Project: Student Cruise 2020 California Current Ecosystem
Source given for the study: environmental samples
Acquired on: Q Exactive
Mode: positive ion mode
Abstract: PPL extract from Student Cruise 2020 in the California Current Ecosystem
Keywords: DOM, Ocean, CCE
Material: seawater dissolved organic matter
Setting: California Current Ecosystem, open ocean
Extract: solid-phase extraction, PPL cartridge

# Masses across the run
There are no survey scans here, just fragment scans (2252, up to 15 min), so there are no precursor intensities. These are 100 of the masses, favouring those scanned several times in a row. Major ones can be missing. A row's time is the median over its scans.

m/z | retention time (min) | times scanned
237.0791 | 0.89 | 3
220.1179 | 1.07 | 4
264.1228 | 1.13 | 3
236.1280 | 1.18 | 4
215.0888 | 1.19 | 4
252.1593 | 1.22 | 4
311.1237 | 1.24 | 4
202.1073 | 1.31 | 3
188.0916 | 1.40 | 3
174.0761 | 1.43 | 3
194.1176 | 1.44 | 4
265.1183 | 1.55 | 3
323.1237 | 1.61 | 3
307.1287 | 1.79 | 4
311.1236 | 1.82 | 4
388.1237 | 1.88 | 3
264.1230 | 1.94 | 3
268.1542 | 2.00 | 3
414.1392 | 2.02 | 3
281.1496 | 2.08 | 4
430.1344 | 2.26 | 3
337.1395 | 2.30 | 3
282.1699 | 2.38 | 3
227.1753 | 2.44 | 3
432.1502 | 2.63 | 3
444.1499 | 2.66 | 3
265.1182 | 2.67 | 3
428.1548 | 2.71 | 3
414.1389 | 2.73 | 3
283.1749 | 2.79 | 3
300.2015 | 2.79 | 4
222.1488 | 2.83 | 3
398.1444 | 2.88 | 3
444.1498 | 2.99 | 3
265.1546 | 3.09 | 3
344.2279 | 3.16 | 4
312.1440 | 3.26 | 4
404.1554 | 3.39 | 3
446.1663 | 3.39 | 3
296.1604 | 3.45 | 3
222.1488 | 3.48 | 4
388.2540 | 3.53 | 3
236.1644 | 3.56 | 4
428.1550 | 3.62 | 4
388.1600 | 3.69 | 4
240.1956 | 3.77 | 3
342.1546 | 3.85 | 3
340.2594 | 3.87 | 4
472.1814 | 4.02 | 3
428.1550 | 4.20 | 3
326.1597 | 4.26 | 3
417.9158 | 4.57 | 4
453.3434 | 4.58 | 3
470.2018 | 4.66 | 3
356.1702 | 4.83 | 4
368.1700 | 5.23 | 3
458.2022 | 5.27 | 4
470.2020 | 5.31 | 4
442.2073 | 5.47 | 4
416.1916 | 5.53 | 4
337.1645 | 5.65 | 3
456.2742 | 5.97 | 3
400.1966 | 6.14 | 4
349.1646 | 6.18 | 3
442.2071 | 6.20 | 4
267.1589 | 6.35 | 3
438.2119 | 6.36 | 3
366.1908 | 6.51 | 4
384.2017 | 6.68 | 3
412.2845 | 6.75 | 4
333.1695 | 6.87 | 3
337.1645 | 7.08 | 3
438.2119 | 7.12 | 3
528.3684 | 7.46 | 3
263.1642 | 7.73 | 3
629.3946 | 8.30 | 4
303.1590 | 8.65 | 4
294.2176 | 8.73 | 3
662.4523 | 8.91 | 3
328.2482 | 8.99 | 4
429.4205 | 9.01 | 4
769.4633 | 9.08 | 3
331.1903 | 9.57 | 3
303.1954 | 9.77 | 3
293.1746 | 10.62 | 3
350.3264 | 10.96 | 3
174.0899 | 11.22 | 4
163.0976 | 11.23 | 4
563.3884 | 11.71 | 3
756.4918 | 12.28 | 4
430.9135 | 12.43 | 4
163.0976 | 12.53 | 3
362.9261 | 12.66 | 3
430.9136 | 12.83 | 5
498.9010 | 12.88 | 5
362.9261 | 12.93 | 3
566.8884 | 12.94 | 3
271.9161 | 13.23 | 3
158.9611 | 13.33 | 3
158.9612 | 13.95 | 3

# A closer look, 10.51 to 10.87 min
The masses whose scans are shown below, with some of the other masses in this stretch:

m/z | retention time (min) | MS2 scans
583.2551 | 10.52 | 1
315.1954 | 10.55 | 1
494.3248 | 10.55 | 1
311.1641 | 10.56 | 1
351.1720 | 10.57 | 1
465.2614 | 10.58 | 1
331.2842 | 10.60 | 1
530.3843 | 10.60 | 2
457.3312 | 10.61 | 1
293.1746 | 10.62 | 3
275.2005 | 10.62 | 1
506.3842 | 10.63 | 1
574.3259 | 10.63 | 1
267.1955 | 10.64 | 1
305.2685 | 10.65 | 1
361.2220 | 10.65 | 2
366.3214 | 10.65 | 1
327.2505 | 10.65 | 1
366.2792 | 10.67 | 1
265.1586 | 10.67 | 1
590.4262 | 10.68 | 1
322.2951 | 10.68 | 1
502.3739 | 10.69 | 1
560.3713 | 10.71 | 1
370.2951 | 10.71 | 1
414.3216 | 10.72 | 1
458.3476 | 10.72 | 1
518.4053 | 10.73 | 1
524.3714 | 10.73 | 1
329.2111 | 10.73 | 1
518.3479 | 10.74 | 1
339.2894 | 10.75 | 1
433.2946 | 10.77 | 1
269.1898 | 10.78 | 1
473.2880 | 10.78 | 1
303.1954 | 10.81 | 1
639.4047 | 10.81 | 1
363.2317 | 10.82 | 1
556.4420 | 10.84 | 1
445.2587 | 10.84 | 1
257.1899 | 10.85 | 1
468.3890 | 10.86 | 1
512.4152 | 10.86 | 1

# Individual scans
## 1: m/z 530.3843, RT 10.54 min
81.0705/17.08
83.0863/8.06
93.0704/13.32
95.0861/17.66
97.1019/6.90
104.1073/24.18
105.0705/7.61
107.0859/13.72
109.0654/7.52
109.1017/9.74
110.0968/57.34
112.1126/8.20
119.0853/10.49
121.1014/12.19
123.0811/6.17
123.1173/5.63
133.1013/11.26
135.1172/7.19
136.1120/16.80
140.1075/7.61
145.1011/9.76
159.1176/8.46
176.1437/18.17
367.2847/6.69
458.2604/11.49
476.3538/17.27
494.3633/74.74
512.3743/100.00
Ion formula C32H52NO5+; adduct and structure open. Estimated probability 1.00.
Fragment ions:
m/z 512.3743 C32H50NO4+ (H2O lost)
m/z 494.3633 C32H48NO3+ (2 H2O lost)
m/z 476.3538 C32H46NO2+ (3 H2O lost)
m/z 367.2847 C22H39O4+
m/z 176.1437 C12H18N+
m/z 159.1176 C12H15+
m/z 145.1011 C11H13+
m/z 140.1075 C8H14NO+
m/z 136.1120 C9H14N+
m/z 135.1172 C10H15+
m/z 133.1013 C10H13+
m/z 123.1173 C9H15+
m/z 123.0811 C8H11O+
m/z 121.1014 C9H13+
m/z 119.0853 C9H11+
m/z 112.1126 C7H14N+
m/z 110.0968 C7H12N+
m/z 109.1017 C8H13+
m/z 109.0654 C7H9O+
m/z 107.0859 C8H11+
m/z 105.0705 C8H9+
m/z 104.1073 C5H14NO+
m/z 97.1019 C7H13+
m/z 95.0861 C7H11+
m/z 93.0704 C7H9+
m/z 83.0863 C6H11+
m/z 81.0705 C6H9+

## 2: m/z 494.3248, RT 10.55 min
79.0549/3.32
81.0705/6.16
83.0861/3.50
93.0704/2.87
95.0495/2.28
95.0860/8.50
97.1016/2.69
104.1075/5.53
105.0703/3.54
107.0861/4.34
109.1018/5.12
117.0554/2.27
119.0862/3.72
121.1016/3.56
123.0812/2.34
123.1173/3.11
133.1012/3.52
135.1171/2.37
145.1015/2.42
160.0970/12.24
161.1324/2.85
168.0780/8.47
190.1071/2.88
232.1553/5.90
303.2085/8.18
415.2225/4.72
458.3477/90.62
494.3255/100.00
By mass alone: 160.0970 C7H14NO3+, 109.1018 C8H13+, 104.1075 C5H14NO+, 95.0860 C7H11+, 81.0705 C6H9+.

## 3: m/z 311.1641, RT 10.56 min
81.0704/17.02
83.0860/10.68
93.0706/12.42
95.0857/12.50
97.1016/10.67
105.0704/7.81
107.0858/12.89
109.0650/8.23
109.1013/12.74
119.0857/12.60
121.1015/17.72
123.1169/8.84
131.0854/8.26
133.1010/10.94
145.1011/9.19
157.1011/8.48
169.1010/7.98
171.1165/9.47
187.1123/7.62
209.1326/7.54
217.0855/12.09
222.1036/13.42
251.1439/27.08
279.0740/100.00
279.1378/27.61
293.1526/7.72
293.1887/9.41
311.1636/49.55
Ion formula probably C20H23O3+. Estimated probability 0.75.
Fragment ions:
m/z 311.1636 precursor
m/z 279.1378 C19H19O2+ (CH4O lost)
m/z 251.1439 C18H19O+ (C2H4O2 lost)
m/z 222.1036 C16H14O+•
m/z 209.1326 C16H17+
m/z 187.1123 C13H15O+
m/z 171.1165 C13H15+
m/z 169.1010 C13H13+
m/z 157.1011 C12H13+
m/z 145.1011 C11H13+
m/z 133.1010 C10H13+
m/z 131.0854 C10H11+
m/z 123.1169 C9H15+
m/z 121.1015 C9H13+
m/z 119.0857 C9H11+
m/z 109.1013 C8H13+
m/z 109.0650 C7H9O+
m/z 107.0858 C8H11+
m/z 105.0704 C8H9+
m/z 97.1016 C7H13+
m/z 95.0857 C7H11+
m/z 93.0706 C7H9+
m/z 83.0860 C6H11+
m/z 81.0704 C6H9+

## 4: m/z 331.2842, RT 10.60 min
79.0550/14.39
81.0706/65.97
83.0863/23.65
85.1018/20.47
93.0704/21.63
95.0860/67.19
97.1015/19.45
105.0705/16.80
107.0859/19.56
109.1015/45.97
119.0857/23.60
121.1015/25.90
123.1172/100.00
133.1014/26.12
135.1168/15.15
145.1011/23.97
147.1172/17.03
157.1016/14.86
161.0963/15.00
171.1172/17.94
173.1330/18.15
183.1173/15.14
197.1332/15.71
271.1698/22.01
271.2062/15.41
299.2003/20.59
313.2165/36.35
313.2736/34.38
Likely formula C19H38O4 ([M+H]+, ion C19H39O4+). Estimated probability 0.99.
Fragment ions:
m/z 313.2736 C19H37O3+ (H2O lost)
m/z 173.1330 C13H17+
m/z 147.1172 C11H15+
m/z 145.1011 C11H13+
m/z 135.1168 C10H15+
m/z 133.1014 C10H13+
m/z 123.1172 C9H15+
m/z 121.1015 C9H13+
m/z 119.0857 C9H11+
m/z 109.1015 C8H13+
m/z 107.0859 C8H11+
m/z 105.0705 C8H9+
m/z 97.1015 C7H13+
m/z 95.0860 C7H11+
m/z 93.0704 C7H9+
m/z 85.1018 C6H13+
m/z 83.0863 C6H11+
m/z 81.0706 C6H9+
m/z 79.0550 C6H7+

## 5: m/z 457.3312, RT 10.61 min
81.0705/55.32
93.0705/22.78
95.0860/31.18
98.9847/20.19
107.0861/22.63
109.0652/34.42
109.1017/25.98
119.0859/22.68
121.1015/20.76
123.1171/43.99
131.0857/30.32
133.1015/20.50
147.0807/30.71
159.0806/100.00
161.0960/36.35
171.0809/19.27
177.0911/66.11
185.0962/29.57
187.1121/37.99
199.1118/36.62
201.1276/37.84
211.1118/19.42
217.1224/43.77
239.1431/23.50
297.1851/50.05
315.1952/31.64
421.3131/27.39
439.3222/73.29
Ion formula C29H45O4+; adduct and structure open. Estimated probability 1.00.
Fragment ions:
m/z 439.3222 C29H43O3+ (H2O lost)
m/z 315.1952 C20H27O3+
m/z 297.1851 C20H25O2+
m/z 239.1431 C17H19O+
m/z 217.1224 C14H17O2+
m/z 211.1118 C15H15O+
m/z 201.1276 C14H17O+
m/z 199.1118 C14H15O+
m/z 187.1121 C13H15O+
m/z 185.0962 C13H13O+
m/z 177.0911 C11H13O2+
m/z 171.0809 C12H11O+
m/z 161.0960 C11H13O+
m/z 159.0806 C11H11O+
m/z 147.0807 C10H11O+
m/z 133.1015 C10H13+
m/z 131.0857 C10H11+
m/z 123.1171 C9H15+
m/z 121.1015 C9H13+
m/z 119.0859 C9H11+
m/z 109.1017 C8H13+
m/z 109.0652 C7H9O+
m/z 107.0861 C8H11+
m/z 95.0860 C7H11+
m/z 93.0705 C7H9+
m/z 81.0705 C6H9+

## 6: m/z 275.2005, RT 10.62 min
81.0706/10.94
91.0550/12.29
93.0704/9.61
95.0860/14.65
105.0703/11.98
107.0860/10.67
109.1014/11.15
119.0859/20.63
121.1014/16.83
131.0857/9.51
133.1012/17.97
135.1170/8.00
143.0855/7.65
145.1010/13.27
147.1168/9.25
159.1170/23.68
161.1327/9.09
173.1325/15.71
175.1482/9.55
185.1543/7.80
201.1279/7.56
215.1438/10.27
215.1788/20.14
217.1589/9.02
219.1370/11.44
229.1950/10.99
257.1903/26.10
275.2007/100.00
Ion formula C18H27O2+; adduct and structure open. Estimated probability 1.00.
Fragment ions:
m/z 275.2007 precursor
m/z 257.1903 C18H25O+ (H2O lost)
m/z 229.1950 C17H25+ (CH2O2 lost)
m/z 217.1589 C15H21O+ (C3H6O lost)
m/z 215.1438 C15H19O+ (C3H8O lost)
m/z 201.1279 C14H17O+ (C4H10O lost)
m/z 185.1543 C11H21O2+ (C7H6 lost)
m/z 175.1482 C13H19+
m/z 173.1325 C13H17+
m/z 161.1327 C12H17+
m/z 159.1170 C12H15+
m/z 147.1168 C11H15+
m/z 145.1010 C11H13+
m/z 143.0855 C11H11+
m/z 135.1170 C10H15+
m/z 133.1012 C10H13+
m/z 131.0857 C10H11+
m/z 121.1014 C9H13+
m/z 119.0859 C9H11+
m/z 109.1014 C8H13+
m/z 107.0860 C8H11+
m/z 105.0703 C8H9+
m/z 95.0860 C7H11+
m/z 93.0704 C7H9+
m/z 91.0550 C7H7+
m/z 81.0706 C6H9+

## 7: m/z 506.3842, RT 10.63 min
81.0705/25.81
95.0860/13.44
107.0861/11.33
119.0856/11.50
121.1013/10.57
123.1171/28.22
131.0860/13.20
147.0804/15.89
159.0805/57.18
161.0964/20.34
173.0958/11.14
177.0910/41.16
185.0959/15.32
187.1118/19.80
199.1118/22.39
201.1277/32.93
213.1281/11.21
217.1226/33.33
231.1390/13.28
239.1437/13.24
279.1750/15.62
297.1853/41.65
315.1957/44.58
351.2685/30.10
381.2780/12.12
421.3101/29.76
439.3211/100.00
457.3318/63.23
Likely formula C30H48O5 ([M+NH4]+, ion C30H52NO5+). Estimated probability 0.95.
Fragment ions:
m/z 457.3318 C29H45O4+
m/z 439.3211 C29H43O3+
m/z 421.3101 C29H41O2+
m/z 239.1437 C17H19O+
m/z 231.1390 C15H19O2+
m/z 217.1226 C14H17O2+
m/z 213.1281 C15H17O+
m/z 201.1277 C14H17O+
m/z 199.1118 C14H15O+
m/z 187.1118 C13H15O+
m/z 185.0959 C13H13O+
m/z 177.0910 C11H13O2+
m/z 173.0958 C12H13O+
m/z 161.0964 C11H13O+
m/z 159.0805 C11H11O+
m/z 147.0804 C10H11O+
m/z 131.0860 C10H11+
m/z 123.1171 C9H15+
m/z 121.1013 C9H13+
m/z 119.0856 C9H11+
m/z 107.0861 C8H11+
m/z 95.0860 C7H11+
m/z 81.0705 C6H9+

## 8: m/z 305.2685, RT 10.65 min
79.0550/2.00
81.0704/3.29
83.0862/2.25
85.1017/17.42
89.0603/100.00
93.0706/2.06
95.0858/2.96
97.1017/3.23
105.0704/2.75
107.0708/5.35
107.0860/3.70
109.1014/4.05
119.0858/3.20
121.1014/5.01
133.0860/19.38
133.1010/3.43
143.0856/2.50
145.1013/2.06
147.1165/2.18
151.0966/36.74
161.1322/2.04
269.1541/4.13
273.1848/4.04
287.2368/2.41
[M+H]+ of C17H36O4; a weak lead is 2-[2-(2-undecoxyethoxy)ethoxy]ethanol, CCCCCCCCCCCOCCOCCOCCO or something close to it. Estimated probability 0.69. Class: Organooxygen compounds.
Fragment ions:
m/z 151.0966 C6H15O4+
m/z 121.1014 C9H13+
m/z 109.1014 C8H13+
m/z 107.0708 C4H11O3+
m/z 85.1017 C6H13+

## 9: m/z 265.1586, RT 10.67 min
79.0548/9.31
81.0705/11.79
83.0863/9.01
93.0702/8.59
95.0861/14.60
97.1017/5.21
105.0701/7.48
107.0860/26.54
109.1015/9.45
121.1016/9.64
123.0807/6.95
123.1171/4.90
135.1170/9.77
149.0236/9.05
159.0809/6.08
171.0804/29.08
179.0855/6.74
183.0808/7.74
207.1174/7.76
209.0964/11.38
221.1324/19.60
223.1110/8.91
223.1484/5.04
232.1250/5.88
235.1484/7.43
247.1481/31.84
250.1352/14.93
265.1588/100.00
Ion formula C19H21O+; adduct and structure open. Estimated probability 0.99.
Fragment ions:
m/z 265.1588 precursor
m/z 250.1352 C18H18O+•
m/z 247.1481 C19H19+ (H2O lost)
m/z 235.1484 C18H19+ (CH2O lost)
m/z 232.1250 C18H16+•
m/z 223.1484 C17H19+ (C2H2O lost)
m/z 221.1324 C17H17+ (C2H4O lost)
m/z 209.0964 C15H13O+ (C4H8 lost)
m/z 207.1174 C16H15+ (C3H6O lost)
m/z 183.0808 C13H11O+ (C6H10 lost)
m/z 179.0855 C14H11+ (C5H10O lost)
m/z 171.0804 C12H11O+ (C7H10 lost)
m/z 159.0809 C11H11O+
m/z 135.1170 C10H15+
m/z 123.1171 C9H15+
m/z 123.0807 C8H11O+
m/z 121.1016 C9H13+
m/z 109.1015 C8H13+
m/z 107.0860 C8H11+
m/z 105.0701 C8H9+
m/z 97.1017 C7H13+
m/z 95.0861 C7H11+
m/z 93.0702 C7H9+
m/z 83.0863 C6H11+
m/z 81.0705 C6H9+
m/z 79.0548 C6H7+

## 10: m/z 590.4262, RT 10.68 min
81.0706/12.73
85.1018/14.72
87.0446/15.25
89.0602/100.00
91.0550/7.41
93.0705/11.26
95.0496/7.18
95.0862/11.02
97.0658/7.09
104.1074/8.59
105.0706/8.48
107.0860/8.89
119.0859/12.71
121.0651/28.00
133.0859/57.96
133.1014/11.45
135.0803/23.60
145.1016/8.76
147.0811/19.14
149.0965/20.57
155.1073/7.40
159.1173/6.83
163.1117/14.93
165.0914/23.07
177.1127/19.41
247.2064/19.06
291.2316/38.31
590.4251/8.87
Ion formula C31H60NO9+; adduct and structure open. Estimated probability 1.00.
Fragment ions:
m/z 590.4251 precursor
m/z 291.2316 C19H31O2+
m/z 247.2064 C17H27O+
m/z 165.0914 C10H13O2+
m/z 163.1117 C11H15O+
m/z 159.1173 C12H15+
m/z 155.1073 C9H15O2+
m/z 149.0965 C10H13O+
m/z 147.0811 C10H11O+
m/z 145.1016 C11H13+
m/z 135.0803 C9H11O+
m/z 133.1014 C10H13+
m/z 121.0651 C8H9O+
m/z 119.0859 C9H11+
m/z 107.0860 C8H11+
m/z 105.0706 C8H9+
m/z 97.0658 C6H9O+
m/z 95.0862 C7H11+
m/z 95.0496 C6H7O+
m/z 93.0705 C7H9+
m/z 91.0550 C7H7+
m/z 87.0446 C4H7O2+
m/z 85.1018 C6H13+
m/z 81.0706 C6H9+

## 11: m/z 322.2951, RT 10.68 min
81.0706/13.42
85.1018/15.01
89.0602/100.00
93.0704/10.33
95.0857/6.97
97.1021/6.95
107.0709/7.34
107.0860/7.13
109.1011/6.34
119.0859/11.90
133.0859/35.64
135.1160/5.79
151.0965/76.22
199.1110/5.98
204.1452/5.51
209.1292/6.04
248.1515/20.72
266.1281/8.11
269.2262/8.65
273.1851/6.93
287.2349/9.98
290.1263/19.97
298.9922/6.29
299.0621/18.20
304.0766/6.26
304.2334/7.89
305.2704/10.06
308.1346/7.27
Comes out with scan 8, and together they fit one molecule, C17H36O4, as [M+H]+ there and [M+NH4]+ here. The ion is then C17H40NO4+.
Possible structures for C17H36O4 [M+NH4]+ (probability):
2-[2-(2-undecoxyethoxy)ethoxy]ethanol, CCCCCCCCCCCOCCOCCOCCO (47%)
other (53%)
Fragment ions:
m/z 305.2704 C17H37O4+ (NH3 lost)
m/z 151.0965 C6H15O4+
m/z 119.0859 C9H11+
m/z 109.1011 C8H13+
m/z 107.0860 C8H11+
m/z 107.0709 C4H11O3+
m/z 97.1021 C7H13+
m/z 95.0857 C7H11+
m/z 93.0704 C7H9+
m/z 85.1018 C6H13+
m/z 81.0706 C6H9+

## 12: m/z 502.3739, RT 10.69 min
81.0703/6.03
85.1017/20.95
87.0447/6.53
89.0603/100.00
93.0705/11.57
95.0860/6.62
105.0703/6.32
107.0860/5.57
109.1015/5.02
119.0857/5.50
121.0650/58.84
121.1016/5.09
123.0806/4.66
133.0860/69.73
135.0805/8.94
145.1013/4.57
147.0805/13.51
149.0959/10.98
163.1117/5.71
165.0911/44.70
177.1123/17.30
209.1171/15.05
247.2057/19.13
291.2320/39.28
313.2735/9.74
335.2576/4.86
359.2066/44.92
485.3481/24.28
Ion formula C27H52NO7+; adduct and structure open. Estimated probability 1.00. Class: Benzene and substituted derivatives.
Fragment ions:
m/z 485.3481 C27H49O7+ (NH3 lost)
m/z 359.2066 C18H31O7+
m/z 313.2735 C19H37O3+
m/z 247.2057 C17H27O+
m/z 209.1171 C12H17O3+
m/z 165.0911 C10H13O2+
m/z 163.1117 C11H15O+
m/z 149.0959 C10H13O+
m/z 147.0805 C10H11O+
m/z 145.1013 C11H13+
m/z 135.0805 C9H11O+
m/z 123.0806 C8H11O+
m/z 121.1016 C9H13+
m/z 121.0650 C8H9O+
m/z 119.0857 C9H11+
m/z 109.1015 C8H13+
m/z 107.0860 C8H11+
m/z 105.0703 C8H9+
m/z 95.0860 C7H11+
m/z 93.0705 C7H9+
m/z 87.0447 C4H7O2+
m/z 85.1017 C6H13+
m/z 81.0703 C6H9+

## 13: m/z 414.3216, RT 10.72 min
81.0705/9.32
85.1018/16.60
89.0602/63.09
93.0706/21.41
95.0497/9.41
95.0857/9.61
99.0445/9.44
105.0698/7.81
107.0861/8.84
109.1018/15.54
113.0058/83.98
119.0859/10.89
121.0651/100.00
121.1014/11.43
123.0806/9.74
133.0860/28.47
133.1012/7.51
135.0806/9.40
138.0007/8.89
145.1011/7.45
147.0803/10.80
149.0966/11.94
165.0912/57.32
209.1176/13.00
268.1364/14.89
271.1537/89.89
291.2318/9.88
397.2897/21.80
Likely formula C23H40O5 ([M+NH4]+, ion C23H44NO5+). Estimated probability 0.99.
Fragment ions:
m/z 209.1176 C12H17O3+
m/z 165.0912 C10H13O2+
m/z 149.0966 C10H13O+
m/z 147.0803 C10H11O+
m/z 145.1011 C11H13+
m/z 135.0806 C9H11O+
m/z 133.1012 C10H13+
m/z 123.0806 C8H11O+
m/z 121.1014 C9H13+
m/z 121.0651 C8H9O+
m/z 119.0859 C9H11+
m/z 109.1018 C8H13+
m/z 107.0861 C8H11+
m/z 105.0698 C8H9+
m/z 99.0445 C5H7O2+
m/z 95.0857 C7H11+
m/z 95.0497 C6H7O+
m/z 93.0706 C7H9+
m/z 85.1018 C6H13+
m/z 81.0705 C6H9+

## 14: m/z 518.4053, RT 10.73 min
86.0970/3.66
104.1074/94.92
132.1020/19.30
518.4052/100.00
Ion formula C28H56NO7+; adduct and structure open. Estimated probability 0.98.
Fragment ions:
m/z 518.4052 precursor
m/z 132.1020 C6H14NO2+
m/z 104.1074 C5H14NO+

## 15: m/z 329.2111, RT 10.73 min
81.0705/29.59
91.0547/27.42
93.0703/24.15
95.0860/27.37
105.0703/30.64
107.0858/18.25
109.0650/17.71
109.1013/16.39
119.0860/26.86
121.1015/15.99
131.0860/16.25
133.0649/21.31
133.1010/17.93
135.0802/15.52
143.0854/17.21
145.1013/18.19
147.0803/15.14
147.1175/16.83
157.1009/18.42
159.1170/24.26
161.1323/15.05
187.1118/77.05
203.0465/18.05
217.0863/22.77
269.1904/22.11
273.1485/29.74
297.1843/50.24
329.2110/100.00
Ion formula C21H29O3+; adduct and structure open. Estimated probability 1.00.
Fragment ions:
m/z 329.2110 precursor
m/z 273.1485 C17H21O3+ (C4H8 lost)
m/z 269.1904 C19H25O+ (C2H4O2 lost)
m/z 217.0863 C13H13O3+
m/z 187.1118 C13H15O+
m/z 161.1323 C12H17+
m/z 159.1170 C12H15+
m/z 157.1009 C12H13+
m/z 147.1175 C11H15+
m/z 147.0803 C10H11O+
m/z 145.1013 C11H13+
m/z 143.0854 C11H11+
m/z 135.0802 C9H11O+
m/z 133.1010 C10H13+
m/z 133.0649 C9H9O+
m/z 131.0860 C10H11+
m/z 121.1015 C9H13+
m/z 119.0860 C9H11+
m/z 109.1013 C8H13+
m/z 109.0650 C7H9O+
m/z 107.0858 C8H11+
m/z 105.0703 C8H9+
m/z 95.0860 C7H11+
m/z 93.0703 C7H9+
m/z 91.0547 C7H7+
m/z 81.0705 C6H9+

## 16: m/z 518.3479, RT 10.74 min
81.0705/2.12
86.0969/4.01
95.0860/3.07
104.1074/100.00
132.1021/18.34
Ion formula probably C30H48NO6+. Estimated probability 0.75.
Fragment ions:
m/z 132.1021 C6H14NO2+
m/z 104.1074 C5H14NO+
m/z 86.0969 C5H12N+

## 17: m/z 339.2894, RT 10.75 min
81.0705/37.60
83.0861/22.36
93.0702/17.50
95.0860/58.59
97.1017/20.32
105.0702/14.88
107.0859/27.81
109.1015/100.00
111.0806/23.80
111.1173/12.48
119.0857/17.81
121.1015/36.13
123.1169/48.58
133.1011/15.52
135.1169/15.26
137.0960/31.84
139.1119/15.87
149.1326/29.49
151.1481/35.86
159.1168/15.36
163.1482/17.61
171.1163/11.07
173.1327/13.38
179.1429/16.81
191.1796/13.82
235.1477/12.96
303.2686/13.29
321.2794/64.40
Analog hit: FA 20:2 | [M+H]+ | delta +30.0106 | +CH2O. So [M+H]+ of C21H38O3. Treat the relationship as a lead only.
Fragment ions:
m/z 321.2794 C21H37O2+ (H2O lost)
m/z 303.2686 C21H35O+ (2 H2O lost)
m/z 191.1796 C14H23+
m/z 179.1429 C12H19O+
m/z 163.1482 C12H19+
m/z 151.1481 C11H19+
m/z 149.1326 C11H17+
m/z 139.1119 C9H15O+
m/z 137.0960 C9H13O+
m/z 135.1169 C10H15+
m/z 133.1011 C10H13+
m/z 123.1169 C9H15+
m/z 121.1015 C9H13+
m/z 119.0857 C9H11+
m/z 111.1173 C8H15+
m/z 111.0806 C7H11O+
m/z 109.1015 C8H13+
m/z 107.0859 C8H11+
m/z 105.0702 C8H9+
m/z 97.1017 C7H13+
m/z 95.0860 C7H11+
m/z 93.0702 C7H9+
m/z 83.0861 C6H11+
m/z 81.0705 C6H9+

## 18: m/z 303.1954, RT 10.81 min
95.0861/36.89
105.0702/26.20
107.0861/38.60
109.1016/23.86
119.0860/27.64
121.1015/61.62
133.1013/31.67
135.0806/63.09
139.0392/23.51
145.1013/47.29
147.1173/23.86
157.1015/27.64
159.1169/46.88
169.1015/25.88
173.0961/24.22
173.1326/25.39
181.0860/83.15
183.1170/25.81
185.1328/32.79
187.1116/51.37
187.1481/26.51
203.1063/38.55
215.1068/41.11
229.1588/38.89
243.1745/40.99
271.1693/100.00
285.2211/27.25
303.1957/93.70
Ion formula C19H27O3+; adduct and structure open. Estimated probability 1.00.
Fragment ions:
m/z 303.1957 precursor
m/z 271.1693 C18H23O2+ (CH4O lost)
m/z 243.1745 C17H23O+ (C2H4O2 lost)
m/z 229.1588 C16H21O+ (C3H6O2 lost)
m/z 215.1068 C14H15O2+ (C5H12O lost)
m/z 203.1063 C13H15O2+
m/z 187.1481 C14H19+
m/z 187.1116 C13H15O+
m/z 185.1328 C14H17+
m/z 183.1170 C14H15+
m/z 181.0860 C10H13O3+
m/z 173.1326 C13H17+
m/z 173.0961 C12H13O+
m/z 169.1015 C13H13+
m/z 159.1169 C12H15+
m/z 157.1015 C12H13+
m/z 147.1173 C11H15+
m/z 145.1013 C11H13+
m/z 139.0392 C7H7O3+
m/z 135.0806 C9H11O+
m/z 133.1013 C10H13+
m/z 121.1015 C9H13+
m/z 119.0860 C9H11+
m/z 109.1016 C8H13+
m/z 107.0861 C8H11+
m/z 105.0702 C8H9+
m/z 95.0861 C7H11+

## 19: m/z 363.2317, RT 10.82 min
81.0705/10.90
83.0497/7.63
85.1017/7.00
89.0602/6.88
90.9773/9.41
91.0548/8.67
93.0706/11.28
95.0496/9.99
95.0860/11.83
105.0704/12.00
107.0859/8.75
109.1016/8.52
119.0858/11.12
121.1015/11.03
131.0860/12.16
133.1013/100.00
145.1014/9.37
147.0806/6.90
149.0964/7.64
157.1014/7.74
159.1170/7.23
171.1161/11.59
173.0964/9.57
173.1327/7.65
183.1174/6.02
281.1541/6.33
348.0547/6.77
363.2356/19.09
Ion formula C25H31O2+; adduct and structure open. Estimated probability 0.95.
Possible structures for C25H30O2 [M+H]+ (probability):
CC(C=O)=CC=CC(C)=CC=CC=C(C)C=CC=C(C)C=CC=C(C)C=O (12%)
other (88%)
Fragment ions:
m/z 363.2356 precursor
m/z 281.1541 C19H21O2+ (C6H10 lost)
m/z 183.1174 C14H15+
m/z 173.1327 C13H17+
m/z 173.0964 C12H13O+
m/z 159.1170 C12H15+
m/z 157.1014 C12H13+
m/z 149.0964 C10H13O+
m/z 147.0806 C10H11O+
m/z 145.1014 C11H13+
m/z 133.1013 C10H13+
m/z 131.0860 C10H11+
m/z 121.1015 C9H13+
m/z 119.0858 C9H11+
m/z 109.1016 C8H13+
m/z 107.0859 C8H11+
m/z 105.0704 C8H9+
m/z 95.0860 C7H11+
m/z 95.0496 C6H7O+
m/z 93.0706 C7H9+
m/z 91.0548 C7H7+
m/z 85.1017 C6H13+
m/z 83.0497 C5H7O+
m/z 81.0705 C6H9+

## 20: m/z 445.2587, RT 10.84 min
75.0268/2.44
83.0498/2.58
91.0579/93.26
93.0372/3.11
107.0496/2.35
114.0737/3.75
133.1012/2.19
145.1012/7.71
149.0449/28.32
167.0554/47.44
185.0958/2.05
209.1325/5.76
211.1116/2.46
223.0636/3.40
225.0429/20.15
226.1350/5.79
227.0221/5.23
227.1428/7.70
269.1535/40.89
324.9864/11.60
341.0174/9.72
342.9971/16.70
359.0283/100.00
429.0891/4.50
Likely siloxane background ion. Estimated probability 0.95.

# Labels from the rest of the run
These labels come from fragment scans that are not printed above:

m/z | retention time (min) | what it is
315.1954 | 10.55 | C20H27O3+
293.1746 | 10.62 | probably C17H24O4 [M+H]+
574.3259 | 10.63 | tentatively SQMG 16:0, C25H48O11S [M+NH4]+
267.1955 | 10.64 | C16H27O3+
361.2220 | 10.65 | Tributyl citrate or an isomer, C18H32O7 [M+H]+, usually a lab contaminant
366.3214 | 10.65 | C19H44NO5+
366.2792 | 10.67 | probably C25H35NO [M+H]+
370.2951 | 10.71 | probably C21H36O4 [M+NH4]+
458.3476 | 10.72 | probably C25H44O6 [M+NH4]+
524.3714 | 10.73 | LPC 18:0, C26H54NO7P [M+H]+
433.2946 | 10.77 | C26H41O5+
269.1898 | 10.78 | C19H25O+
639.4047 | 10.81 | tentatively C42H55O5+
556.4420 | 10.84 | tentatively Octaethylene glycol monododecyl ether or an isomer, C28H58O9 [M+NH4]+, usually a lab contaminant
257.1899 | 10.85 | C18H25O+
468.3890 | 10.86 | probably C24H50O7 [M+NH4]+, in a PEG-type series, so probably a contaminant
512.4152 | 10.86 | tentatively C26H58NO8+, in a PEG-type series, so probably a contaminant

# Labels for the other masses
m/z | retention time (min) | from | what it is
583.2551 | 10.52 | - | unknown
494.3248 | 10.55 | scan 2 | unknown
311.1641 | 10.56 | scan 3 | tentatively C20H23O3+
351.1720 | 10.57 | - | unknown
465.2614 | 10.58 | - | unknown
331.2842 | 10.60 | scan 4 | probably C19H38O4 [M+H]+
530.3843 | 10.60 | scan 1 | C32H52NO5+
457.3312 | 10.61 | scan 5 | C29H45O4+
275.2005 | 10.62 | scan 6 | C18H27O2+
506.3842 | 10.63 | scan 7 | probably C30H48O5 [M+NH4]+
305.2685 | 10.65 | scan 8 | tentatively 2-[2-(2-undecoxyethoxy)ethoxy]ethanol or an isomer, C17H36O4 [M+H]+, usually a lab contaminant
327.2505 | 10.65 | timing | probably [M+Na]+ of the molecule that gives 305.2685 (tentatively 2-[2-(2-undecoxyethoxy)ethoxy]ethanol or an isomer), usually a lab contaminant
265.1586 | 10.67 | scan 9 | C19H21O+
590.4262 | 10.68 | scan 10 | C31H60NO9+
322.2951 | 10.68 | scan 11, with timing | probably [M+NH4]+ of the molecule that gives 305.2685 (tentatively 2-[2-(2-undecoxyethoxy)ethoxy]ethanol or an isomer), usually a lab contaminant
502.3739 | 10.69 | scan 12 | C27H52NO7+
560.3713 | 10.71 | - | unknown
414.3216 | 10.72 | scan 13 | probably C23H40O5 [M+NH4]+
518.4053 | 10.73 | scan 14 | C28H56NO7+
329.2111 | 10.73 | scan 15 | C21H29O3+
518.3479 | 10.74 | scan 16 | tentatively C30H48NO6+
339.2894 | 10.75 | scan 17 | probably C21H38O3 [M+H]+
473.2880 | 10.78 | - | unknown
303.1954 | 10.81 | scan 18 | C19H27O3+
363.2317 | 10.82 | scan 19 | C25H31O2+
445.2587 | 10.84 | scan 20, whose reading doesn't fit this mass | unknown

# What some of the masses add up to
- At 10.65 min, 3 masses probably come from one molecule, tentatively 2-[2-(2-undecoxyethoxy)ethoxy]ethanol or an isomer (C17H36O4), usually a lab contaminant: 305.2685 [M+H]+, 327.2505 [M+Na]+ and 322.2951 [M+NH4]+.